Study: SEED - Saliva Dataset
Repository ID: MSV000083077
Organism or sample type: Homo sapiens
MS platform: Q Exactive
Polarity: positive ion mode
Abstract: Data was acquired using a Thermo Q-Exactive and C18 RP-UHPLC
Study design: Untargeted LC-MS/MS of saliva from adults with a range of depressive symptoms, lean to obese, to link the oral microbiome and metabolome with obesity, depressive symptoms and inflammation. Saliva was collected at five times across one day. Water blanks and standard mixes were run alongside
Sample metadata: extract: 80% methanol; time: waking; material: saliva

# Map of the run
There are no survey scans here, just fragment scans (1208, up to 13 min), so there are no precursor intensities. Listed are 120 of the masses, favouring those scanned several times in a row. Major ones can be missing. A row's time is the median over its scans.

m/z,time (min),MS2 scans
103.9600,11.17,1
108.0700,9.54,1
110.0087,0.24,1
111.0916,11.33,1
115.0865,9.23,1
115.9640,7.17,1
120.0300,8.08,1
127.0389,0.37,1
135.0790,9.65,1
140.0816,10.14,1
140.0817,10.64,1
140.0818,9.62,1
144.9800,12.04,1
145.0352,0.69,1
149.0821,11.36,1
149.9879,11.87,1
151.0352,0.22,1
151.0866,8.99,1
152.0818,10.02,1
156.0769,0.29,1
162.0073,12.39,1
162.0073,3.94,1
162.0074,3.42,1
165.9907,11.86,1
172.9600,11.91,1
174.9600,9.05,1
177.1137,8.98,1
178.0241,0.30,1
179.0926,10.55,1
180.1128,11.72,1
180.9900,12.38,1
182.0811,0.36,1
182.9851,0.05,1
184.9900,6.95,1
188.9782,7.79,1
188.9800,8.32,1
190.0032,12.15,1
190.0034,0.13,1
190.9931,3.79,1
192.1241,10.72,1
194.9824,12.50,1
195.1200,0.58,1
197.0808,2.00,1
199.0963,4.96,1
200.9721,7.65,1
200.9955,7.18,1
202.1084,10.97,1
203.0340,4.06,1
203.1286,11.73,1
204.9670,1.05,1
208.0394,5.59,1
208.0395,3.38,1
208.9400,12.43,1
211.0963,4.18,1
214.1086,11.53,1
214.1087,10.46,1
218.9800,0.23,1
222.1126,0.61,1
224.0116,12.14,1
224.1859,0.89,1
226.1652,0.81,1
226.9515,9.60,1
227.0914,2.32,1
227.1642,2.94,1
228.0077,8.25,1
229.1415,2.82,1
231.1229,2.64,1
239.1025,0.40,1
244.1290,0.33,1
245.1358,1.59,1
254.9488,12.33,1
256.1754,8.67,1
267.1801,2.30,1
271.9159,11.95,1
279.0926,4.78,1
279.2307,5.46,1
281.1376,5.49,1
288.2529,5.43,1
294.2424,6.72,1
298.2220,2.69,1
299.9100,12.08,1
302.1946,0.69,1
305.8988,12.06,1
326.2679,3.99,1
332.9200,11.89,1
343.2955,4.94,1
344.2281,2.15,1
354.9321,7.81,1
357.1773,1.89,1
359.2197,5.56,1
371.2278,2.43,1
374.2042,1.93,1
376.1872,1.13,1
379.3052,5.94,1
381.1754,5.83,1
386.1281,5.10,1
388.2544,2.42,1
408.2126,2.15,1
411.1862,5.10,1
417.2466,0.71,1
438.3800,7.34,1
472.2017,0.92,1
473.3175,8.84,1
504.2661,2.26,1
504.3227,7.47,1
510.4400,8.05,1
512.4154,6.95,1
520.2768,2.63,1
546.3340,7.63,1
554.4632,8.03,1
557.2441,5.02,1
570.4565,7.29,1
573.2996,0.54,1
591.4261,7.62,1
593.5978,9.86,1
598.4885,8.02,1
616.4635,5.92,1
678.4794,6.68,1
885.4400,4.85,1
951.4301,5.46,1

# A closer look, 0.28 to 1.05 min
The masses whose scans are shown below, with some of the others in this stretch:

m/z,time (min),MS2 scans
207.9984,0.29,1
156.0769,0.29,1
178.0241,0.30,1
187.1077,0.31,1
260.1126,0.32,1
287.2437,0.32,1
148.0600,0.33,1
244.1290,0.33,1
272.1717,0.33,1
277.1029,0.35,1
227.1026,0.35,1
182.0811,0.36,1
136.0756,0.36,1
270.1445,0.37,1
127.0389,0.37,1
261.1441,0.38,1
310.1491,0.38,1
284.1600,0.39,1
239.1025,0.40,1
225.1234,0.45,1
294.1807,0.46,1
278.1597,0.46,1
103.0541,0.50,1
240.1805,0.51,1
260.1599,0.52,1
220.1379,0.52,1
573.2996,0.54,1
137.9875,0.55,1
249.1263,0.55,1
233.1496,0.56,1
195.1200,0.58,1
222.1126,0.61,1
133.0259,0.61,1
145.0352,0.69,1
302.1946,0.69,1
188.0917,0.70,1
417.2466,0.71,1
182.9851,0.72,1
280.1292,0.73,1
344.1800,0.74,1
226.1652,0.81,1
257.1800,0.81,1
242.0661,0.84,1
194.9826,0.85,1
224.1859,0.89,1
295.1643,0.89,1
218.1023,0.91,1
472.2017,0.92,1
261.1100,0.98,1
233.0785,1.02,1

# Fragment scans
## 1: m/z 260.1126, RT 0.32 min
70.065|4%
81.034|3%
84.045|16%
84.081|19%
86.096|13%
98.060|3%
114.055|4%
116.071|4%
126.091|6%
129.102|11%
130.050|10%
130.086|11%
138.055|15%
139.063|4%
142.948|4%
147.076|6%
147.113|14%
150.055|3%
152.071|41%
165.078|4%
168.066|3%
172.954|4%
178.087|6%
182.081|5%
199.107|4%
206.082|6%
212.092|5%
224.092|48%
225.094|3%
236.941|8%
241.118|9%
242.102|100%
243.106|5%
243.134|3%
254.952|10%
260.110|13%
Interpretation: Likely formula C11H17NO6 ([M+H]+, ion C11H18NO6+).
Peak assignments:
84.045 C4H6NO+ (C7H12O5 lost)
84.081 C5H10N+ (C6H8O6 lost)
86.096 C5H12N+ (C6H6O6 lost)
116.071 C5H10NO2+ (C6H8O4 lost)
126.091 C7H12NO+ (C4H6O5 lost)
130.050 C5H8NO3+ (C6H10O3 lost)
130.086 C6H12NO2+ (C5H6O4 lost)
138.055 C7H8NO2+ (C4H10O4 lost)
152.071 C8H10NO2+ (C3H8O4 lost)
178.087 C10H12NO2+
182.081 C9H12NO3+ (C2H6O3 lost)
206.082 C11H12NO3+ (3 H2O lost)
212.092 C10H14NO4+ (CH4O2 lost)
224.092 C11H14NO4+ (2 H2O lost)
242.102 C11H16NO5+ (H2O lost)

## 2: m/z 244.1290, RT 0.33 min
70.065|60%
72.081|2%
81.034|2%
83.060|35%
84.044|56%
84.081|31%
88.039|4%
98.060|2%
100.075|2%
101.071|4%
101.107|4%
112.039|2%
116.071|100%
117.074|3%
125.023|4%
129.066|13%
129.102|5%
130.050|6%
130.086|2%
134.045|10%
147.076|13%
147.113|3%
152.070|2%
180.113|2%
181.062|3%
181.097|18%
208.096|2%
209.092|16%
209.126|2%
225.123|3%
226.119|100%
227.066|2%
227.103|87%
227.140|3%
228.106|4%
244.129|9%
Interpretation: [M+H]+ of C10H17N3O4; a weak lead is glutaminylproline, NC(=O)CCC(N)C(=O)N1CCCC1C(=O)O or something close to it. Likely class: Carboxylic acids and derivatives.
Peak assignments:
70.065 C4H8N+ (C6H10N2O4 lost)
83.060 C4H7N2+ (C6H11NO4 lost)
84.044 C4H6NO+ (C6H12N2O3 lost)
84.081 C5H10N+ (C5H8N2O4 lost)
116.071 C5H10NO2+ (C5H8N2O2 lost)
129.066 C5H9N2O2+ (C5H9NO2 lost)
129.102 C6H13N2O+ (C4H5NO3 lost)
130.050 C5H8NO3+ (C5H10N2O lost)
134.045 C4H8NO4+ (C6H10N2 lost)
147.076 C5H11N2O3+ (C5H7NO lost)
181.097 C9H13N2O2+ (CH5NO2 lost)
209.092 C10H13N2O3+ (H2O + NH3 lost)
226.119 C10H16N3O3+ (H2O lost)
227.103 C10H15N2O4+ (NH3 lost)
244.129 C10H18N3O4+ (precursor)

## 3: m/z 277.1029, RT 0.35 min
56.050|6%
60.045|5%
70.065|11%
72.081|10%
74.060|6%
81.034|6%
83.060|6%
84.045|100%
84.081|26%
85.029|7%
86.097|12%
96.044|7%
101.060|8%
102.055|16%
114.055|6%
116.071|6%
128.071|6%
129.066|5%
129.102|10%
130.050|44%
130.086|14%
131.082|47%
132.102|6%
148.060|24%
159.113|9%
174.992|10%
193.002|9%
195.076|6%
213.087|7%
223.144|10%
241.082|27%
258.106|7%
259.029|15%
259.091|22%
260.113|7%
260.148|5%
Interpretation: Likely formula C10H16N2O7 ([M+H]+, ion C10H17N2O7+). Likely class: Carboxylic acids and derivatives.
Peak assignments:
56.050 C3H6N+
60.045 C2H6NO+
70.065 C4H8N+
72.081 C4H10N+
74.060 C3H8NO+
81.034 C5H5O+ (C5H12N2O6 lost)
83.060 C4H7N2+ (C6H10O7 lost)
84.045 C4H6NO+ (C6H11NO6 lost)
84.081 C5H10N+ (C5H7NO7 lost)
85.029 C4H5O2+ (C6H12N2O5 lost)
86.097 C5H12N+ (C5H5NO7 lost)
96.044 C5H6NO+ (C5H11NO6 lost)
101.060 C5H9O2+ (C5H8N2O5 lost)
102.055 C4H8NO2+ (C6H9NO5 lost)
114.055 C5H8NO2+ (C5H9NO5 lost)
116.071 C5H10NO2+ (C5H7NO5 lost)
128.071 C6H10NO2+ (C4H7NO5 lost)
129.066 C5H9N2O2+ (C5H8O5 lost)
129.102 C6H13N2O+ (C4H4O6 lost)
130.050 C5H8NO3+ (C5H9NO4 lost)
130.086 C6H12NO2+ (C4H5NO5 lost)
131.082 C5H11N2O2+ (C5H6O5 lost)
132.102 C6H14NO2+ (C4H3NO5 lost)
148.060 C5H10NO4+ (C5H7NO3 lost)
159.113 C7H15N2O2+ (C3H2O5 lost)
195.076 C9H11N2O3+
213.087 C9H13N2O4+ (CH2O2 + H2O lost)
241.082 C10H13N2O5+ (2 H2O lost)
259.091 C10H15N2O6+ (H2O lost)
Chance of each structure for C10H16N2O7 [M+H]+:
0.24 Glu-glu, NC(CCC(=O)O)C(=O)NC(CCC(=O)O)C(=O)O
0.08 .gamma.-Glutamyl-L-glutamic Acid, NC(CCC(=O)NC(CCC(=O)O)C(=O)O)C(=O)O
0.03 NC(CCC(=O)OC(=O)C(N)CCC(=O)O)C(=O)O
0.65 other

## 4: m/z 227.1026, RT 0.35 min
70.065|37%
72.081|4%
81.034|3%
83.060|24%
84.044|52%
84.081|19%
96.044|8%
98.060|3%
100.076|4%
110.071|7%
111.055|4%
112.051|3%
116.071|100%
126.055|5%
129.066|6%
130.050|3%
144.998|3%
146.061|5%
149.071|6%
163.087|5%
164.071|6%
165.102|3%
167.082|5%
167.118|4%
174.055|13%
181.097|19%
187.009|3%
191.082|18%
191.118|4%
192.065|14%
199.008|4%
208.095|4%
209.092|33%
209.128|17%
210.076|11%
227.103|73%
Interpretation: Elutes with scan 2, and together they fit one molecule, C10H17N3O4, as [M+H]+ there and [M+H-NH3]+ here. The ion is then C10H15N2O4+.
Peak assignments:
70.065 C4H8N+ (C6H7NO4 lost)
83.060 C4H7N2+ (C6H8O4 lost)
84.044 C4H6NO+ (C6H9NO3 lost)
84.081 C5H10N+ (C5H5NO4 lost)
96.044 C5H6NO+ (C5H9NO3 lost)
116.071 C5H10NO2+ (C5H5NO2 lost)
126.055 C6H8NO2+ (C4H7NO2 lost)
129.066 C5H9N2O2+ (C5H6O2 lost)
146.061 C9H8NO+
149.071 C8H9N2O+ (C2H6O3 lost)
163.087 C9H11N2O+ (CH2O2 + H2O lost)
164.071 C9H10NO2+ (CH5NO2 lost)
167.082 C8H11N2O2+ (C2H4O2 lost)
174.055 C10H8NO2+ (2 H2O + NH3 lost)
181.097 C9H13N2O2+ (CH2O2 lost)
191.082 C10H11N2O2+ (2 H2O lost)
192.065 C10H10NO3+ (H2O + NH3 lost)
209.092 C10H13N2O3+ (H2O lost)
210.076 C10H12NO4+ (NH3 lost)
227.103 C10H15N2O4+ (precursor)

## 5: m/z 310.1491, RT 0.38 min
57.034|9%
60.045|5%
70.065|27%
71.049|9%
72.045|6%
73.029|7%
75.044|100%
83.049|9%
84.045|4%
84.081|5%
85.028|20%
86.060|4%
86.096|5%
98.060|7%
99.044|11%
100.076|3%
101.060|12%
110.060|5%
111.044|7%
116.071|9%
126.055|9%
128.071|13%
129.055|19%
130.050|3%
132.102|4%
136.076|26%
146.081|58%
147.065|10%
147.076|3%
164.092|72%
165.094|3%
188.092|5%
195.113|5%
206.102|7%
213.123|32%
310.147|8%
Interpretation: Tentative composition C12H24NO8+.
Peak assignments:
57.034 C3H5O+
60.045 C2H6NO+
70.065 C4H8N+
71.049 C4H7O+
72.045 C3H6NO+
73.029 C3H5O2+
75.044 C3H7O2+
83.049 C5H7O+
84.081 C5H10N+
85.028 C4H5O2+
86.096 C5H12N+
98.060 C5H8NO+
99.044 C5H7O2+
101.060 C5H9O2+
110.060 C6H8NO+
111.044 C6H7O2+
116.071 C5H10NO2+ (C7H14O6 lost)
126.055 C6H8NO2+
128.071 C6H10NO2+ (C6H14O6 lost)
129.055 C6H9O3+ (C6H15NO5 lost)
132.102 C6H14NO2+ (C6H10O6 lost)
136.076 C8H10NO+
146.081 C6H12NO3+ (C6H12O5 lost)
147.065 C6H11O4+ (C6H13NO4 lost)
164.092 C6H14NO4+ (C6H10O4 lost)
188.092 C8H14NO4+ (C4H10O4 lost)
206.102 C8H16NO5+ (C4H8O3 lost)
310.147 C12H24NO8+ (precursor)

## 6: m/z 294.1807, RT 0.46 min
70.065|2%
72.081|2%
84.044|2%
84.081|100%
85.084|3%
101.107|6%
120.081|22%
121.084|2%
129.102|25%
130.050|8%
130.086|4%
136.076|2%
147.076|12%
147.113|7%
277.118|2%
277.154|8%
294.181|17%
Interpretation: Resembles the [M+H]+ spectrum of a known compound (NCCCCC(NC(=O)Cc1ccccc1)C(=O)O, m/z 265.1547); the precursor differs by +CH3N. So [M+H]+ of C15H23N3O3. The link is tentative.
Peak assignments:
84.081 C5H10N+
101.107 C5H13N2+ (C10H11NO3 lost)
120.081 C8H10N+ (C7H14N2O3 lost)
129.102 C6H13N2O+ (C9H11NO2 lost)
130.086 C6H12NO2+ (C9H12N2O lost)
136.076 C8H10NO+ (C7H14N2O2 lost)
147.113 C6H15N2O2+ (C9H9NO lost)
277.154 C15H21N2O3+ (NH3 lost)
294.181 C15H24N3O3+ (precursor)

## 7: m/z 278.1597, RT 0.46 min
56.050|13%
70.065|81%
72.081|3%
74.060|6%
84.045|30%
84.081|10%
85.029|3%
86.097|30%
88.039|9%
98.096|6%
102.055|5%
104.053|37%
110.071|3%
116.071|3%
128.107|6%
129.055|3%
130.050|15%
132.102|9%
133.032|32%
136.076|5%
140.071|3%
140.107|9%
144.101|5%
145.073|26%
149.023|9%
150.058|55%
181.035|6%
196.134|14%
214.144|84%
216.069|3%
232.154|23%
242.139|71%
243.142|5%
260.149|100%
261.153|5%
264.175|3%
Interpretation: Tentative composition C12H24NO6+.
Peak assignments:
56.050 C3H6N+
70.065 C4H8N+
74.060 C3H8NO+
84.045 C4H6NO+ (C8H18O5 lost)
84.081 C5H10N+ (C7H14O6 lost)
86.097 C5H12N+ (C7H12O6 lost)
88.039 C3H6NO2+ (C9H18O4 lost)
98.096 C6H12N+ (C6H12O6 lost)
102.055 C4H8NO2+ (C8H16O4 lost)
128.107 C7H14NO+ (C5H10O5 lost)
130.050 C5H8NO3+ (C7H16O3 lost)
132.102 C6H14NO2+ (C6H10O4 lost)
136.076 C8H10NO+
140.107 C8H14NO+ (C4H10O5 lost)
144.101 C7H14NO2+ (C5H10O4 lost)
149.023 C8H5O3+
196.134 C11H18NO2+
214.144 C11H20NO3+ (CH2O2 + H2O lost)
232.154 C11H22NO4+ (CH2O2 lost)
242.139 C12H20NO4+ (2 H2O lost)
260.149 C12H22NO5+ (H2O lost)

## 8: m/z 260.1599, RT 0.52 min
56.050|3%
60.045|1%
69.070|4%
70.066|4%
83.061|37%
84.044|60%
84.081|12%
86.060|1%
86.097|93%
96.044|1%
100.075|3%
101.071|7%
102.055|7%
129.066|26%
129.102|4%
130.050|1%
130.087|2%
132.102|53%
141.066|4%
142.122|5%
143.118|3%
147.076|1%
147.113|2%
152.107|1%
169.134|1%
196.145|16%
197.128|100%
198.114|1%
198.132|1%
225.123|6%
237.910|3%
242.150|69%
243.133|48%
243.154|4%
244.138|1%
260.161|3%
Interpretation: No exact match. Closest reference: gamma-Glutamylleucine, CC(C)CC(N=C(O)CCC(N)C(=O)O)C(=O)O ([M+H]+ 261.1445), shifted by -0.9840 (+HN -O). Ion C11H22N3O4+, neutral C11H21N3O4. The formula is firmer than the structure.
Peak assignments:
56.050 C3H6N+
83.061 C4H7N2+ (C7H15NO4 lost)
84.044 C4H6NO+ (C7H16N2O3 lost)
86.060 C4H8NO+ (C7H14N2O3 lost)
86.097 C5H12N+ (C6H10N2O4 lost)
101.071 C4H9N2O+ (C7H13NO3 lost)
102.055 C4H8NO2+ (C7H14N2O2 lost)
129.066 C5H9N2O2+ (C6H13NO2 lost)
130.050 C5H8NO3+ (C6H14N2O lost)
132.102 C6H14NO2+ (C5H8N2O2 lost)
141.066 C6H9N2O2+ (C5H13NO2 lost)
152.107 C9H14NO+ (C2H8N2O3 lost)
169.134 C9H17N2O+ (C2H5NO3 lost)
197.128 C10H17N2O2+ (CH5NO2 lost)
198.114 C10H16NO3+ (CH6N2O lost)
242.150 C11H20N3O3+ (H2O lost)
243.133 C11H19N2O4+ (NH3 lost)
260.161 C11H22N3O4+ (precursor)

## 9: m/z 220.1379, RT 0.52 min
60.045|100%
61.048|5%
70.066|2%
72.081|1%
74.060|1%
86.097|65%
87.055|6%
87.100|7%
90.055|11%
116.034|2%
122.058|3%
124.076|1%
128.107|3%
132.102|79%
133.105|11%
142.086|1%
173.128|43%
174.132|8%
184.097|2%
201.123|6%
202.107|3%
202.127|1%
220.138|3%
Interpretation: [M+H]+ of C9H18N2O4; a weak lead is Serylleucine, CC(C)CC(NC(=O)C(N)CO)C(=O)O or something close to it. What was isolated is the M+1 isotope of that ion.

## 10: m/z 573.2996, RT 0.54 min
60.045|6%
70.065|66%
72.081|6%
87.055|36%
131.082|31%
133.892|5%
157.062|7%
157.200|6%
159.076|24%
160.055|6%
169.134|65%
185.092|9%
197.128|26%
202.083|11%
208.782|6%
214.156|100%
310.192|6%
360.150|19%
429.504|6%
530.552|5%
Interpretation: Small ions: 159.076 C6H11N2O3+, 131.082 C5H11N2O2+, 87.055 C3H7N2O+, 72.081 C4H10N+, 70.065 C4H8N+, 60.045 C2H6NO+. No formula scored well. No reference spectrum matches.

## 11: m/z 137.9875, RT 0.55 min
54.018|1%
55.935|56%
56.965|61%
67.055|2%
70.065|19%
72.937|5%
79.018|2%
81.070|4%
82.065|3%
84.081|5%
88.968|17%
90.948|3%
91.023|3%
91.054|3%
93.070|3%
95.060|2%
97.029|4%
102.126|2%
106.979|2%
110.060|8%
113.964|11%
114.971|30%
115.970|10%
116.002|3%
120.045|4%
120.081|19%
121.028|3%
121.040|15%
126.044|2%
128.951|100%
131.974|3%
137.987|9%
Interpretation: Likely inorganic or metal-containing ion.

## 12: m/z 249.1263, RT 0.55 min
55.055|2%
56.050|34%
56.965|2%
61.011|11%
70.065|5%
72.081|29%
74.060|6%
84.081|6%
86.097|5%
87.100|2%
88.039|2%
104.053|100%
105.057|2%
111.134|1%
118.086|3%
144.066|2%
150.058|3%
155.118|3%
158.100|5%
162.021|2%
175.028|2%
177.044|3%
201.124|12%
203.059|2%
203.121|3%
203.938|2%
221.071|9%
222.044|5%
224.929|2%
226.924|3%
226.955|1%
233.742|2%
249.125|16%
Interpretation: Neutral formula C10H20N2O3S ([M+H]+); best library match met-val, SMILES CSCCC(N)C(=O)NC(C(=O)O)C(C)C. Belongs to Organic acids and derivatives > Carboxylic acids and derivatives.
Peak assignments:
55.055 C4H7+ (C6H14N2O3S lost)
56.050 C3H6N+ (C7H15NO3S lost)
61.011 C2H5S+ (C8H16N2O3 lost)
70.065 C4H8N+ (C6H13NO3S lost)
72.081 C4H10N+ valine immonium
74.060 C3H8NO+ (C7H13NO2S lost)
84.081 C5H10N+ (C5H11NO3S lost)
86.097 C5H12N+ (C5H9NO3S lost)
104.053 C4H10NS+ (piece *C(N)CCSC)
118.086 C5H12NO2+ (piece *NC(C(=O)O)C(C)C)
155.118 C8H15N2O+ (C2H6O2S lost)
158.100 C8H16NS+ (C2H5NO3 lost)
201.124 C9H17N2O3+ (CH4S lost)
203.121 C9H19N2OS+ (CH2O2 lost)
249.125 C10H21N2O3S+ (precursor)

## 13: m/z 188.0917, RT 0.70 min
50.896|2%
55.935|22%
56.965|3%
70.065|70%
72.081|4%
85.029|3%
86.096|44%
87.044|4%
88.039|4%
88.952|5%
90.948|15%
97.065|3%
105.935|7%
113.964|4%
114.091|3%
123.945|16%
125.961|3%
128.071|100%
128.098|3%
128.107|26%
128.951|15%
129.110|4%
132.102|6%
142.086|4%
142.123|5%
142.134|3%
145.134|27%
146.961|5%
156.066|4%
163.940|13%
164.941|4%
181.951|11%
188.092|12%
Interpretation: Likely formula C8H13NO4 ([M+H]+, ion C8H14NO4+). Likely class: Carboxylic acids and derivatives.
Peak assignments:
70.065 C4H8N+ (C4H6O4 lost)
72.081 C4H10N+ (C4H4O4 lost)
86.096 C5H12N+ (C3H2O4 lost)
87.044 C4H7O2+ (C4H7NO2 lost)
88.039 C3H6NO2+ (C5H8O2 lost)
128.071 C6H10NO2+ (C2H4O2 lost)
132.102 C6H14NO2+ (C2O2 lost)
142.086 C7H12NO2+ (CH2O2 lost)
156.066 C7H10NO3+ (CH4O lost)
188.092 C8H14NO4+ (precursor)

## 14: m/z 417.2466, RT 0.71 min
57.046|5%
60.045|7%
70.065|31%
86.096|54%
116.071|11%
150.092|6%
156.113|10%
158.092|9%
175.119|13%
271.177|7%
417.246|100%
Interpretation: Likely formula C17H32N6O6 ([M+H]+, ion C17H33N6O6+). Likely class: Polypeptides.
Peak assignments:
60.045 C2H6NO+
70.065 C4H8N+
86.096 C5H12N+
116.071 C5H10NO2+
150.092 C9H12NO+
156.113 C7H14N3O+
158.092 C6H12N3O2+
175.119 C6H15N4O2+
271.177 C12H23N4O3+ (C5H10N2O3 lost)
417.246 C17H33N6O6+ (precursor)

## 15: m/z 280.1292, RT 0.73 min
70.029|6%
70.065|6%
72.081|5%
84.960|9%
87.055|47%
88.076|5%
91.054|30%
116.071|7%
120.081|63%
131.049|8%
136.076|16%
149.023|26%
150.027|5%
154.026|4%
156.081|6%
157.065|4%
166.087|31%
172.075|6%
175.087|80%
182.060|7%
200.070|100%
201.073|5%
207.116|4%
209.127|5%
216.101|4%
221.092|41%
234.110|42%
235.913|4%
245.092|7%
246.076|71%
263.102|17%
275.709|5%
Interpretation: Tentative: asparaginyl-phenylalanine (C13H17N3O4, [M+H]+), NC(=O)CC(N)C(=O)NC(Cc1ccccc1)C(=O)O, or a close isomer. Belongs to Carboxylic acids and derivatives.
Peak assignments:
87.055 C3H7N2O+ (C10H11NO3 lost)
91.054 C7H7+ (C6H11N3O4 lost)
120.081 C8H10N+ (C5H8N2O4 lost)
131.049 C9H7O+ (C4H11N3O3 lost)
149.023 C8H5O3+ (C5H13N3O lost)
156.081 C11H10N+ (C2H8N2O4 lost)
157.065 C11H9O+ (C2H9N3O3 lost)
166.087 C9H12NO2+ (C4H6N2O2 lost)
172.075 C11H10NO+ (C2H8N2O3 lost)
175.087 C10H11N2O+ (C3H7NO3 lost)
182.060 C12H8NO+
200.070 C12H10NO2+
221.092 C11H13N2O3+ (C2H5NO lost)
245.092 C13H13N2O3+ (H2O + NH3 lost)
263.102 C13H15N2O4+ (NH3 lost)

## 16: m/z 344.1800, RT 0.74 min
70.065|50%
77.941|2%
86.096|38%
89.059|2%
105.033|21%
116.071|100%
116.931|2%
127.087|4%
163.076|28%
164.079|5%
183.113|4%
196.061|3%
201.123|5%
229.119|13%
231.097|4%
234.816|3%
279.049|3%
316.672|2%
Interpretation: [M+H]+ of C15H25N3O6; a weak lead is Asp-Ile-Pro, CCC(C)C(NC(=O)C(N)CC(=O)O)C(=O)N1CCCC1C(=O)O or something close to it. Likely class: Carboxylic acids and derivatives.
Peak assignments:
70.065 C4H8N+
86.096 C5H12N+
105.033 C7H5O+
116.071 C5H10NO2+
127.087 C6H11N2O+
163.076 C10H11O2+ (C5H15N3O4 lost)
201.123 C9H17N2O3+ (C6H9NO3 lost)
229.119 C10H17N2O4+ (C5H9NO2 lost)

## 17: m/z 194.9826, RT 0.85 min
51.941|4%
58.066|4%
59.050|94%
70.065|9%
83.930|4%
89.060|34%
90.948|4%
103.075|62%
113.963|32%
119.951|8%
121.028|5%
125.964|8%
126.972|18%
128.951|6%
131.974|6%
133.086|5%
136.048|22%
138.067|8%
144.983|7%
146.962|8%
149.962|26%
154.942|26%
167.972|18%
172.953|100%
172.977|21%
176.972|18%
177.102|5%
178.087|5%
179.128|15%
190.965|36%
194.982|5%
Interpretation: Neutral losses: H2O to 176.972, HCN to 167.972, CH3NO to 149.962. No formula scored well. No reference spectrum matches.

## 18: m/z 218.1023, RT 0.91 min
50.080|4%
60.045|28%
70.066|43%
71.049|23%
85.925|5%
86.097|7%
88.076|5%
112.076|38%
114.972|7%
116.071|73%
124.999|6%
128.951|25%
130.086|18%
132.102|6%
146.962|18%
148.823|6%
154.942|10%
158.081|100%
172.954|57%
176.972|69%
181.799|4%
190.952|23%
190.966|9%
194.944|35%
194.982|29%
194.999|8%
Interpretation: Likely formula C9H15NO5 ([M+H]+, ion C9H16NO5+). Likely class: Carboxylic acids and derivatives.
Peak assignments:
60.045 C2H6NO+ (C7H10O4 lost)
70.066 C4H8N+ (C5H8O5 lost)
71.049 C4H7O+ (C5H9NO4 lost)
86.097 C5H12N+ (C4H4O5 lost)
88.076 C4H10NO+ (C5H6O4 lost)
112.076 C6H10NO+ (C3H6O4 lost)
116.071 C5H10NO2+ (C4H6O3 lost)
130.086 C6H12NO2+ (C3H4O3 lost)
132.102 C6H14NO2+ (C3H2O3 lost)
158.081 C7H12NO3+ (C2H4O2 lost)
Chance of each structure for C9H15NO5 [M+H]+:
0.27 2-acetamido-5-acetyloxypentanoic acid, CC(=O)NC(CCCOC(C)=O)C(=O)O
0.73 other

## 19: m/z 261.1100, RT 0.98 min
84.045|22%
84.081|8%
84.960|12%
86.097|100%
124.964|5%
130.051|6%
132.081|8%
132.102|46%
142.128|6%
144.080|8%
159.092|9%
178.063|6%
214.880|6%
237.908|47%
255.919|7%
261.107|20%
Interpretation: Small ions: 159.092 C10H11N2+, 144.080 C10H10N+, 132.081 C9H10N+, 86.097 C5H12N+, 84.081 C5H10N+, 84.045 C4H6NO+. No formula scored well. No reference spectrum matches.

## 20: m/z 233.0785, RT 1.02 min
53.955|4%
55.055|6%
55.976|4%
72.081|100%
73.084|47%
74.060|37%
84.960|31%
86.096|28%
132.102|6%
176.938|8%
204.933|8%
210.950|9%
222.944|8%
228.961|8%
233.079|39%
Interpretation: Small ions: 86.096 C5H12N+, 74.060 C3H8NO+, 72.081 C4H10N+, 55.055 C4H7+. No formula scored well. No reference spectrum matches.

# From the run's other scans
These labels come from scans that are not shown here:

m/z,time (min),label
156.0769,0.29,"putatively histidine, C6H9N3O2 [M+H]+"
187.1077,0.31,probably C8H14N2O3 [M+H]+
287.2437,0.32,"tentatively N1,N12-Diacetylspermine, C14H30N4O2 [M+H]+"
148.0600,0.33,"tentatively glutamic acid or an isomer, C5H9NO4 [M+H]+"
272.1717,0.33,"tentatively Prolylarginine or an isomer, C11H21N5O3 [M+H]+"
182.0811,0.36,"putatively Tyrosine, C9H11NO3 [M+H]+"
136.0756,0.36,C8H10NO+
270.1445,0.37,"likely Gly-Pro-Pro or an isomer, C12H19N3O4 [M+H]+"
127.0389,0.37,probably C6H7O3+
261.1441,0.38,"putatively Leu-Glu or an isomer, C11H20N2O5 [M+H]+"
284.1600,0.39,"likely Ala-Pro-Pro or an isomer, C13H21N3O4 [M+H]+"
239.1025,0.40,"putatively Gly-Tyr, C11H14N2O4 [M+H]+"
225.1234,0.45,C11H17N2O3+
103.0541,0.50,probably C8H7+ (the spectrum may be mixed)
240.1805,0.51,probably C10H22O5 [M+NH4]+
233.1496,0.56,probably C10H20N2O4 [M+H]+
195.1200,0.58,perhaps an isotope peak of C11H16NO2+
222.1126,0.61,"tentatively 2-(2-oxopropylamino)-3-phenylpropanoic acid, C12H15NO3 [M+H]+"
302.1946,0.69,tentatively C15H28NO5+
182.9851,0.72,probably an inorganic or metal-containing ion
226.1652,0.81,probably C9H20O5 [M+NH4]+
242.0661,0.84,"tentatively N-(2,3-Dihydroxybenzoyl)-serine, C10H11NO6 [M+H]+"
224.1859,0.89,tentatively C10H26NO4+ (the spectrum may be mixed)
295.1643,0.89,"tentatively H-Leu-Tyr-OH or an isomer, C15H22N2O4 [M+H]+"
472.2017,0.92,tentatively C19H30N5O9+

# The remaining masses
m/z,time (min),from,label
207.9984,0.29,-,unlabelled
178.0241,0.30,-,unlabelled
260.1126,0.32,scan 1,probably C11H17NO6 [M+H]+
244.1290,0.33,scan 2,"tentatively glutaminylproline or an isomer, C10H17N3O4 [M+H]+"
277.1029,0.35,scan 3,probably C10H16N2O7 [M+H]+
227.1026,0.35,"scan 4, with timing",probably [M+H-NH3]+ of the molecule that gives 244.1290 (tentatively glutaminylproline or an isomer)
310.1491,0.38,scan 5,tentatively C12H24NO8+
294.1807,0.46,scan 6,probably C15H23N3O3 [M+H]+
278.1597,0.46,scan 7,tentatively C12H24NO6+
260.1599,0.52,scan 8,probably C11H21N3O4 [M+H]+
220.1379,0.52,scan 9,perhaps an isotope peak of C9H19N2O4+
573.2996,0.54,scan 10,unlabelled
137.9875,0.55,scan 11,probably an inorganic or metal-containing ion
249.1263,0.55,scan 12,"putatively met-val, C10H20N2O3S [M+H]+"
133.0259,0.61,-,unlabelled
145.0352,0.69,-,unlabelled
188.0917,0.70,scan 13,probably C8H13NO4 [M+H]+
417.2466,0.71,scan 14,probably C17H32N6O6 [M+H]+
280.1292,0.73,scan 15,"tentatively asparaginyl-phenylalanine or an isomer, C13H17N3O4 [M+H]+"
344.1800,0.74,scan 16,"tentatively Asp-Ile-Pro or an isomer, C15H25N3O6 [M+H]+"
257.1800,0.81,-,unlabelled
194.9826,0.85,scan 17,unlabelled
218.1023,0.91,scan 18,probably C9H15NO5 [M+H]+
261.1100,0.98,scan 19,unlabelled
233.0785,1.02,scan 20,unlabelled

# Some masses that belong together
- At 0.33 min, 2 masses probably come from one molecule, tentatively glutaminylproline or an isomer (C10H17N3O4): 244.1290 [M+H]+ and 227.1026 [M+H-NH3]+.